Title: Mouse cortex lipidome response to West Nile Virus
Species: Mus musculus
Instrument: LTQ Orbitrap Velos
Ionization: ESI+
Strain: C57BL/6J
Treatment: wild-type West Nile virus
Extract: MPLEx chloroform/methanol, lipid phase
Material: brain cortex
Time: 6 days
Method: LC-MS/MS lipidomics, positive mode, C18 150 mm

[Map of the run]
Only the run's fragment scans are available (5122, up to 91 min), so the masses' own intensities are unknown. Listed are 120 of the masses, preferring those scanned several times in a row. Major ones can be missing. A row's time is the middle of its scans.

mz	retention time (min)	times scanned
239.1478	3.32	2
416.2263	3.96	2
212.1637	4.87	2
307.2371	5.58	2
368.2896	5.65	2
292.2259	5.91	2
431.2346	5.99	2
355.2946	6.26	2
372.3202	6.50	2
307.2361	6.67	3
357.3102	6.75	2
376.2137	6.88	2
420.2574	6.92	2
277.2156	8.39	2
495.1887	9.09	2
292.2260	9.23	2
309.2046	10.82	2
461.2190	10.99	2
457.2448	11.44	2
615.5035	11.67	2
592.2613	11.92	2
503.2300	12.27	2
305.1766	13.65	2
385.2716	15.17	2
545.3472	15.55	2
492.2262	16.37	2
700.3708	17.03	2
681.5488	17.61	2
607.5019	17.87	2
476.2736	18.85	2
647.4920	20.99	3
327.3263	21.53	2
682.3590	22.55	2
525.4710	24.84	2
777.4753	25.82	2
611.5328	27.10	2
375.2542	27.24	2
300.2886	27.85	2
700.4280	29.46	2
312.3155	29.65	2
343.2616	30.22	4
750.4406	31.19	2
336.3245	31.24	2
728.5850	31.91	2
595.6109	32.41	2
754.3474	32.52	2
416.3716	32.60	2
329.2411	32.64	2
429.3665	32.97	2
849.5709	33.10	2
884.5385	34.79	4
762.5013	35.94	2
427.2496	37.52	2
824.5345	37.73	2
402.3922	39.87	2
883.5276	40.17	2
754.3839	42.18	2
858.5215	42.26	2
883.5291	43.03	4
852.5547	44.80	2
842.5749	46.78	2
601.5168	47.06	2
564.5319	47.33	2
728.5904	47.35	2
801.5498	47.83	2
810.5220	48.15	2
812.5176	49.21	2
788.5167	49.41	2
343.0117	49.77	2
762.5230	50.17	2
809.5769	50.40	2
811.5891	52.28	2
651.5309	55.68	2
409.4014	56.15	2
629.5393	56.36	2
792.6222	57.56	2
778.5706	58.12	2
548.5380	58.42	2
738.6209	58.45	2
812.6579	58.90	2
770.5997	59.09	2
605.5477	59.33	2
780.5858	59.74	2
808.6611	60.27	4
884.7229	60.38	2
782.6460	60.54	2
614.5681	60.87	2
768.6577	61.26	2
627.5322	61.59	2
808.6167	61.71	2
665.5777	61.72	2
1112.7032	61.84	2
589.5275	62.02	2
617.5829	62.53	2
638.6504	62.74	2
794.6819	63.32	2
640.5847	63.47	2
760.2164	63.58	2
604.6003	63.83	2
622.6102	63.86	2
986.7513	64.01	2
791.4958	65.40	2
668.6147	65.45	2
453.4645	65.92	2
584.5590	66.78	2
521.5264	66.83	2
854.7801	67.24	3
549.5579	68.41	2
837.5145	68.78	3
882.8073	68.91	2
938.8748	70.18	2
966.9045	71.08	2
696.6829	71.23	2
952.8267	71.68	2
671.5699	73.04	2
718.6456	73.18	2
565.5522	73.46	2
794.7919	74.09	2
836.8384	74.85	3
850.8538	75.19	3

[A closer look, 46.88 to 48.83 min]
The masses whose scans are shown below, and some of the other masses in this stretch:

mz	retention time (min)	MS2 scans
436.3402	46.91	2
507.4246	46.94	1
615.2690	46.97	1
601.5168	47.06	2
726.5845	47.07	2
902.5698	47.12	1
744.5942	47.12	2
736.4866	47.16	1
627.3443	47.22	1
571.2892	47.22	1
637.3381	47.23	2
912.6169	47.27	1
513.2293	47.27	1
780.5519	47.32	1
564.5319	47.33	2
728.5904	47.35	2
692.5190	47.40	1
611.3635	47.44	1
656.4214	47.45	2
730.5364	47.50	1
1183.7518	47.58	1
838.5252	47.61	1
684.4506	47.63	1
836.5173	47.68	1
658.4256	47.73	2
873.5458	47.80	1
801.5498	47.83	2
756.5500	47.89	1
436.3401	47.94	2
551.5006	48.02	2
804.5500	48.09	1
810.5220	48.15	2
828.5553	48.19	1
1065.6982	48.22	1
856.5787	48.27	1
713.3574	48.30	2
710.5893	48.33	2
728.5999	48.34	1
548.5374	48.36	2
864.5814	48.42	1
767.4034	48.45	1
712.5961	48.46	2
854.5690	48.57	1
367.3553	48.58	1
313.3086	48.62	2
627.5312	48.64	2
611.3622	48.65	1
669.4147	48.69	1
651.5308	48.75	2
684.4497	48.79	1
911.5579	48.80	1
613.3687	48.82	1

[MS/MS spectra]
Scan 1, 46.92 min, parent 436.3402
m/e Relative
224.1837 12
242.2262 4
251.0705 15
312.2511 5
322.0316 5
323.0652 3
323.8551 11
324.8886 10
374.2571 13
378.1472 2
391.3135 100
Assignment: Best ion formula, uncertain: C26H46NO4+. Some main peaks are unassigned, so the spectrum may be mixed.

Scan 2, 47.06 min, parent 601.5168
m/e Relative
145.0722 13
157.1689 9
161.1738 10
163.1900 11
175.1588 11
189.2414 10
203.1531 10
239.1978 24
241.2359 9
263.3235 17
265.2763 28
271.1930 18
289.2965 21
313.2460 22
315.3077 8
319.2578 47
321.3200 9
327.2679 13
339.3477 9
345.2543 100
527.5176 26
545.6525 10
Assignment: Best ion formula, uncertain: C39H69O4+. This scan alone may not settle the call.

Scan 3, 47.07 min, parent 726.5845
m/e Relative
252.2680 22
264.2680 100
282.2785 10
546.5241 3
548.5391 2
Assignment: hexosylceramide; HexCer 18:1;O2/18:1; C42H79NO8; [M+H]+. Double-bond positions are not determined.
Peak formulas, by exact mass: 282.2785 C18H36NO+; 264.2680 C18H34N+; 252.2680 C17H34N+

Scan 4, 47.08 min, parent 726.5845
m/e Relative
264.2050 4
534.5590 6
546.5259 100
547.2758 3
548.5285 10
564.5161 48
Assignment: The ion is C42H80NO8+. This scan alone may not settle the call.

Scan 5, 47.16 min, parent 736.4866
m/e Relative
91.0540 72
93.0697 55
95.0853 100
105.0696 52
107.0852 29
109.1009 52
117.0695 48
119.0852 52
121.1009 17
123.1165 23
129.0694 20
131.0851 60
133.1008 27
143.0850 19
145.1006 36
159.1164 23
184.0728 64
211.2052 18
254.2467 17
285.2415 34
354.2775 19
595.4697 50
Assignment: The ion is C41H71NO8P+. Class: Glycerophospholipids.
Peak formulas, by exact mass: 595.4697 C39H63O4+; 285.2415 C17H33O3+; 254.2467 C16H32NO+; 211.2052 C14H27O+; 184.0728 C5H15NO4P+; 159.1164 C12H15+; 145.1006 C11H13+; 143.0850 C11H11+; 133.1008 C10H13+; 131.0851 C10H11+; 129.0694 C10H9+; 123.1165 C9H15+; 121.1009 C9H13+; 119.0852 C9H11+; 117.0695 C9H9+; 109.1009 C8H13+; 107.0852 C8H11+; 105.0696 C8H9+; 95.0853 C7H11+; 93.0697 C7H9+; 91.0540 C7H7+

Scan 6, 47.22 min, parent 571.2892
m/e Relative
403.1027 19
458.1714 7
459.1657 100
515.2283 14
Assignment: Tentatively Belfosdil, CCCCOP(=O)(CC(CCOc1ccccc1)CP(=O)(OCCCC)OCCCC)OCCCC (C27H50O7P2, [M+Na]+). Class: Organic phosphonic acids and derivatives.
Peak formulas, by exact mass: 515.2283 C23H42NaO7P2+ (loss of C4H8); 459.1657 C19H34NaO7P2+; 403.1027 C15H26NaO7P2+
Possible structures for C27H50O7P2 [M+Na]+ (probability): Belfosdil, CCCCOP(=O)(CC(CCOc1ccccc1)CP(=O)(OCCCC)OCCCC)OCCCC 57%; none of these 43%

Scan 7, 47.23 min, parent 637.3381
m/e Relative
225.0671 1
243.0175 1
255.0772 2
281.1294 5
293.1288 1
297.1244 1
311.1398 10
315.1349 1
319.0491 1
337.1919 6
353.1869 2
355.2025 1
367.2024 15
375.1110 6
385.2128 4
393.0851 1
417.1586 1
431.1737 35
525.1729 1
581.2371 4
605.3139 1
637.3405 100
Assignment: Formula candidates: C34H55O7P2+, score 0.31.

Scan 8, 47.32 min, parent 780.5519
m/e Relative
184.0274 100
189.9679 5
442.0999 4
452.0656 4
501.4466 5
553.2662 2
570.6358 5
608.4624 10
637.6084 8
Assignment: A weak lead: PC 36:5, C44H79NO8P, [M]+.
Peak formulas, by exact mass: 608.4624 C32H67NO7P+; 184.0274 C8H9O3P+•

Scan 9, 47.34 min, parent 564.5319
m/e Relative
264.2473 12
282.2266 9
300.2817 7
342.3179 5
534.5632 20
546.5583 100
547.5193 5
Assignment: The ion is C36H70NO3+. This scan alone may not settle the call. Some main peaks are unassigned, so the spectrum may be mixed.

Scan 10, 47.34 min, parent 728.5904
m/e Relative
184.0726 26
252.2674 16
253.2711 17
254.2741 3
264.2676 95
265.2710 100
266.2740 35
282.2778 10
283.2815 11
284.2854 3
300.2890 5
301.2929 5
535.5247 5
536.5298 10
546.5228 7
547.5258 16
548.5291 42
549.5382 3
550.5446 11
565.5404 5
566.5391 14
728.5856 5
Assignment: Precursor loses C6H10O5 to 566.5391, C6H12O6 to 548.5291.

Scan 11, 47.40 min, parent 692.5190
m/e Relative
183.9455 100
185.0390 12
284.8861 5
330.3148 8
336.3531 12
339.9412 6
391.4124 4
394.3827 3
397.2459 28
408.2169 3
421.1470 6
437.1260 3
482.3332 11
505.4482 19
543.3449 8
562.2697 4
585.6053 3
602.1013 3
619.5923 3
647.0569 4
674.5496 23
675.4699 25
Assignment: Best ion formula, uncertain: C37H75NO8P+.

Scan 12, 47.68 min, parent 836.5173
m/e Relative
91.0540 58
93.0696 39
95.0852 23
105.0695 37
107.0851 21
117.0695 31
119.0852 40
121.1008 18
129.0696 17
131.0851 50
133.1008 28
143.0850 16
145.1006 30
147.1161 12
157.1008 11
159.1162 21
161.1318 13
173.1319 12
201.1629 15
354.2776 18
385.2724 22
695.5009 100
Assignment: Level 3: PE 44:12 | C49H74NO8P | [M+H]+.
Peak formulas, by exact mass: 695.5009 C47H67O4+; 385.2724 C25H37O3+; 201.1629 C15H21+; 173.1319 C13H17+; 161.1318 C12H17+; 159.1162 C12H15+; 157.1008 C12H13+; 147.1161 C11H15+; 145.1006 C11H13+; 143.0850 C11H11+; 133.1008 C10H13+; 131.0851 C10H11+; 129.0696 C10H9+; 121.1008 C9H13+; 119.0852 C9H11+; 117.0695 C9H9+; 107.0851 C8H11+; 105.0695 C8H9+; 95.0852 C7H11+; 93.0696 C7H9+; 91.0540 C7H7+

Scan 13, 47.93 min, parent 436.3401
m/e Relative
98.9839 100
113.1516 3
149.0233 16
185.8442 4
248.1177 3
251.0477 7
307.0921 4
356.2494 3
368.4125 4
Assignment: Best ion formula, uncertain: C26H46NO4+. Some main peaks are unassigned, so the spectrum may be mixed.

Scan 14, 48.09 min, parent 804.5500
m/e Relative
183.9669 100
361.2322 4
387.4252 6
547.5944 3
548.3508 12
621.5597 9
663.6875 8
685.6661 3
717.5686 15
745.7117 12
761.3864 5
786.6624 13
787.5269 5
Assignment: Best ion formula, uncertain: C46H79NO8P+. This scan alone may not settle the call. Some main peaks are unassigned, so the spectrum may be mixed.

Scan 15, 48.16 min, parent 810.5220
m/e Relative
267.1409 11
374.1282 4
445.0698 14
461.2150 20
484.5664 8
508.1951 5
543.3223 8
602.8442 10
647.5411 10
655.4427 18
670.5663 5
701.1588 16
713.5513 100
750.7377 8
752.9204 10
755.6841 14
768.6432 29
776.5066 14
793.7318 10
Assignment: Best ion formula, uncertain: C42H78NNaO10P+.

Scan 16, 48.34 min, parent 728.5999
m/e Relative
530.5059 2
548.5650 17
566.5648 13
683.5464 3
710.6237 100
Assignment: Best ion formula, uncertain: C42H82NO8+. This scan alone may not settle the call. Some main peaks are unassigned, so the spectrum may be mixed.

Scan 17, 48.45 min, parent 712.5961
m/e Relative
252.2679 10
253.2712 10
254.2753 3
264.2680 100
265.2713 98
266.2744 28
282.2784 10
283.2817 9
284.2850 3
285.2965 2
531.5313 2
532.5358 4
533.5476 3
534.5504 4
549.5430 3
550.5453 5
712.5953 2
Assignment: Best ion formula, uncertain: C42H80NO7+. The selected precursor is its M+2 isotope peak.

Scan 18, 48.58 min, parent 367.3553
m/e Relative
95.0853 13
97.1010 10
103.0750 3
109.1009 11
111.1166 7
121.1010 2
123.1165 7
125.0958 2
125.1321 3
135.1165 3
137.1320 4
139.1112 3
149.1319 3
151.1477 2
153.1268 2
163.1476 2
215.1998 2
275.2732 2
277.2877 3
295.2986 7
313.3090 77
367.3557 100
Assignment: The ion is C24H47O2+. Class: Fatty Acyls.
Peak formulas, by exact mass: 367.3557 C24H47O2+ (precursor); 313.3090 C20H41O2+ (loss of C4H6); 295.2986 C20H39O+ (loss of C4H8O); 137.1320 C10H17+; 123.1165 C9H15+; 111.1166 C8H15+; 109.1009 C8H13+; 103.0750 C5H11O2+; 97.1010 C7H13+; 95.0853 C7H11+

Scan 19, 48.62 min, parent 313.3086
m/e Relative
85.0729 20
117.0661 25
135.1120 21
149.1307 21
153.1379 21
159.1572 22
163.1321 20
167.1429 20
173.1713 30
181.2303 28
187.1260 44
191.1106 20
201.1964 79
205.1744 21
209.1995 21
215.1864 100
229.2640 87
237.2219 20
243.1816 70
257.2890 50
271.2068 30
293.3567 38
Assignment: Best ion formula, uncertain: C20H41O2+. Some main peaks are unassigned, so the spectrum may be mixed.

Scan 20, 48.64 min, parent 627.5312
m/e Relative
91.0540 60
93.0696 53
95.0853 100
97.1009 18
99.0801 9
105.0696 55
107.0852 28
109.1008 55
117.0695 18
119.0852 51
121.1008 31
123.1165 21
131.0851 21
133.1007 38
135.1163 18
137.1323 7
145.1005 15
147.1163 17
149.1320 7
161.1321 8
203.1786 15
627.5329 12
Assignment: Likely formula C41H72O5 ([M+H-H2O]+, ion C41H71O4+). Class: Glycerolipids.
Peak formulas, by exact mass: 627.5329 C41H71O4+ (precursor); 203.1786 C15H23+; 161.1321 C12H17+; 149.1320 C11H17+; 147.1163 C11H15+; 145.1005 C11H13+; 137.1323 C10H17+; 135.1163 C10H15+; 133.1007 C10H13+; 131.0851 C10H11+; 123.1165 C9H15+; 121.1008 C9H13+; 119.0852 C9H11+; 117.0695 C9H9+; 109.1008 C8H13+; 107.0852 C8H11+; 105.0696 C8H9+; 99.0801 C6H11O+; 97.1009 C7H13+; 95.0853 C7H11+; 93.0696 C7H9+; 91.0540 C7H7+

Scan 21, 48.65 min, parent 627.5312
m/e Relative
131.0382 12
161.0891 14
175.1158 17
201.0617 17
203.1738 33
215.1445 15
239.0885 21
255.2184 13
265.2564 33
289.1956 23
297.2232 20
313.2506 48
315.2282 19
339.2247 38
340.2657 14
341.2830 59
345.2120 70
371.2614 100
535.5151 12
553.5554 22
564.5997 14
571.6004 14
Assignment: Best ion formula, uncertain: C41H71O4+.

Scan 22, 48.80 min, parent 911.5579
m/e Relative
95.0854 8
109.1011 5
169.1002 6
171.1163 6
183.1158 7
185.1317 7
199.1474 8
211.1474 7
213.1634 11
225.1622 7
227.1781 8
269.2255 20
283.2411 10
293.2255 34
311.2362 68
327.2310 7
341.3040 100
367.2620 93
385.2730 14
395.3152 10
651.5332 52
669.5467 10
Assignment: Likely formula C49H83O13P ([M+H]+, ion C49H84O13P+). Class: Glycerophospholipids.
Peak formulas, by exact mass: 669.5467 C43H73O5+; 395.3152 C24H43O4+; 385.2730 C25H37O3+; 367.2620 C25H35O2+; 341.3040 C21H41O3+; 327.2310 C22H31O2+; 311.2362 C22H31O+; 293.2255 C22H29+; 283.2411 C21H31+; 269.2255 C20H29+; 227.1781 C17H23+; 225.1622 C17H21+; 213.1634 C16H21+; 211.1474 C16H19+; 199.1474 C15H19+; 185.1317 C14H17+; 183.1158 C14H15+; 171.1163 C13H15+; 169.1002 C13H13+; 109.1011 C8H13+; 95.0854 C7H11+

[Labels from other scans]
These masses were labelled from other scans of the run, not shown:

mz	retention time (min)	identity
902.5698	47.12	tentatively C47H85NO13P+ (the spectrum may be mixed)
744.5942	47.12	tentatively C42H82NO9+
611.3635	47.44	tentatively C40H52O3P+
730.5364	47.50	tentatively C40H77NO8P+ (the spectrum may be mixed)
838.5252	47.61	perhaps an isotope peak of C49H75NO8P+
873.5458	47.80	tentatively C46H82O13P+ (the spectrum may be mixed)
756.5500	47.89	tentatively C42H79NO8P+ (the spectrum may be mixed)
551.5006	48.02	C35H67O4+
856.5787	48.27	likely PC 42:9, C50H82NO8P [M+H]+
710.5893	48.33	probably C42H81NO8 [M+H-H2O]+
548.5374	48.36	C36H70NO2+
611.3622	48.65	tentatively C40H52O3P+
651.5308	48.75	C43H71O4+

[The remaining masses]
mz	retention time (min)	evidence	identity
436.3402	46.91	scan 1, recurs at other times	tentatively C26H46NO4+ (the spectrum may be mixed) (perhaps background, or a peak's tail)
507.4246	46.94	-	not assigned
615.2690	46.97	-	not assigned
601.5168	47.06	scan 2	tentatively C39H69O4+
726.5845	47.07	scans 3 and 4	HexCer 18:1;O2/18:1, C42H79NO8 [M+H]+
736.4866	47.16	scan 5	C41H71NO8P+
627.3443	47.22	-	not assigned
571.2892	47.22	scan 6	tentatively Belfosdil, C27H50O7P2 [M+Na]+
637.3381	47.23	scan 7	not assigned
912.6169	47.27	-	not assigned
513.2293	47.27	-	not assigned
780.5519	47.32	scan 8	tentatively PC 36:5, C44H79NO8P [M]+
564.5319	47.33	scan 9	probably C36H70NO3+ (the spectrum may be mixed)
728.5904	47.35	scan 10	not assigned
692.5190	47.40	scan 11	tentatively C37H75NO8P+
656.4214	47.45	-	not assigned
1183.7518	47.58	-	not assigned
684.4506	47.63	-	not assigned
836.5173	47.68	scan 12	PE 44:12, C49H74NO8P [M+H]+
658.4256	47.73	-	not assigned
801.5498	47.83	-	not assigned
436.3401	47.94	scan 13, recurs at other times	tentatively C26H46NO4+ (the spectrum may be mixed) (perhaps background, or a peak's tail)
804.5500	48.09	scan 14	tentatively C46H79NO8P+ (the spectrum may be mixed)
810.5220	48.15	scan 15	tentatively C42H78NNaO10P+
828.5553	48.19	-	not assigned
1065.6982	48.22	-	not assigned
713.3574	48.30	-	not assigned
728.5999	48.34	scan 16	tentatively C42H82NO8+ (the spectrum may be mixed)
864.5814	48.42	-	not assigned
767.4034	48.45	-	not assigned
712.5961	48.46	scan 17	perhaps an isotope peak of C42H80NO7+
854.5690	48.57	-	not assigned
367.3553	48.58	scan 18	C24H47O2+
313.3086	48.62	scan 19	tentatively C20H41O2+ (the spectrum may be mixed)
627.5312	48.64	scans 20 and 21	probably C41H72O5 [M+H-H2O]+
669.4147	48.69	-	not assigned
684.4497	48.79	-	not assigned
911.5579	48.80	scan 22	probably C49H83O13P [M+H]+
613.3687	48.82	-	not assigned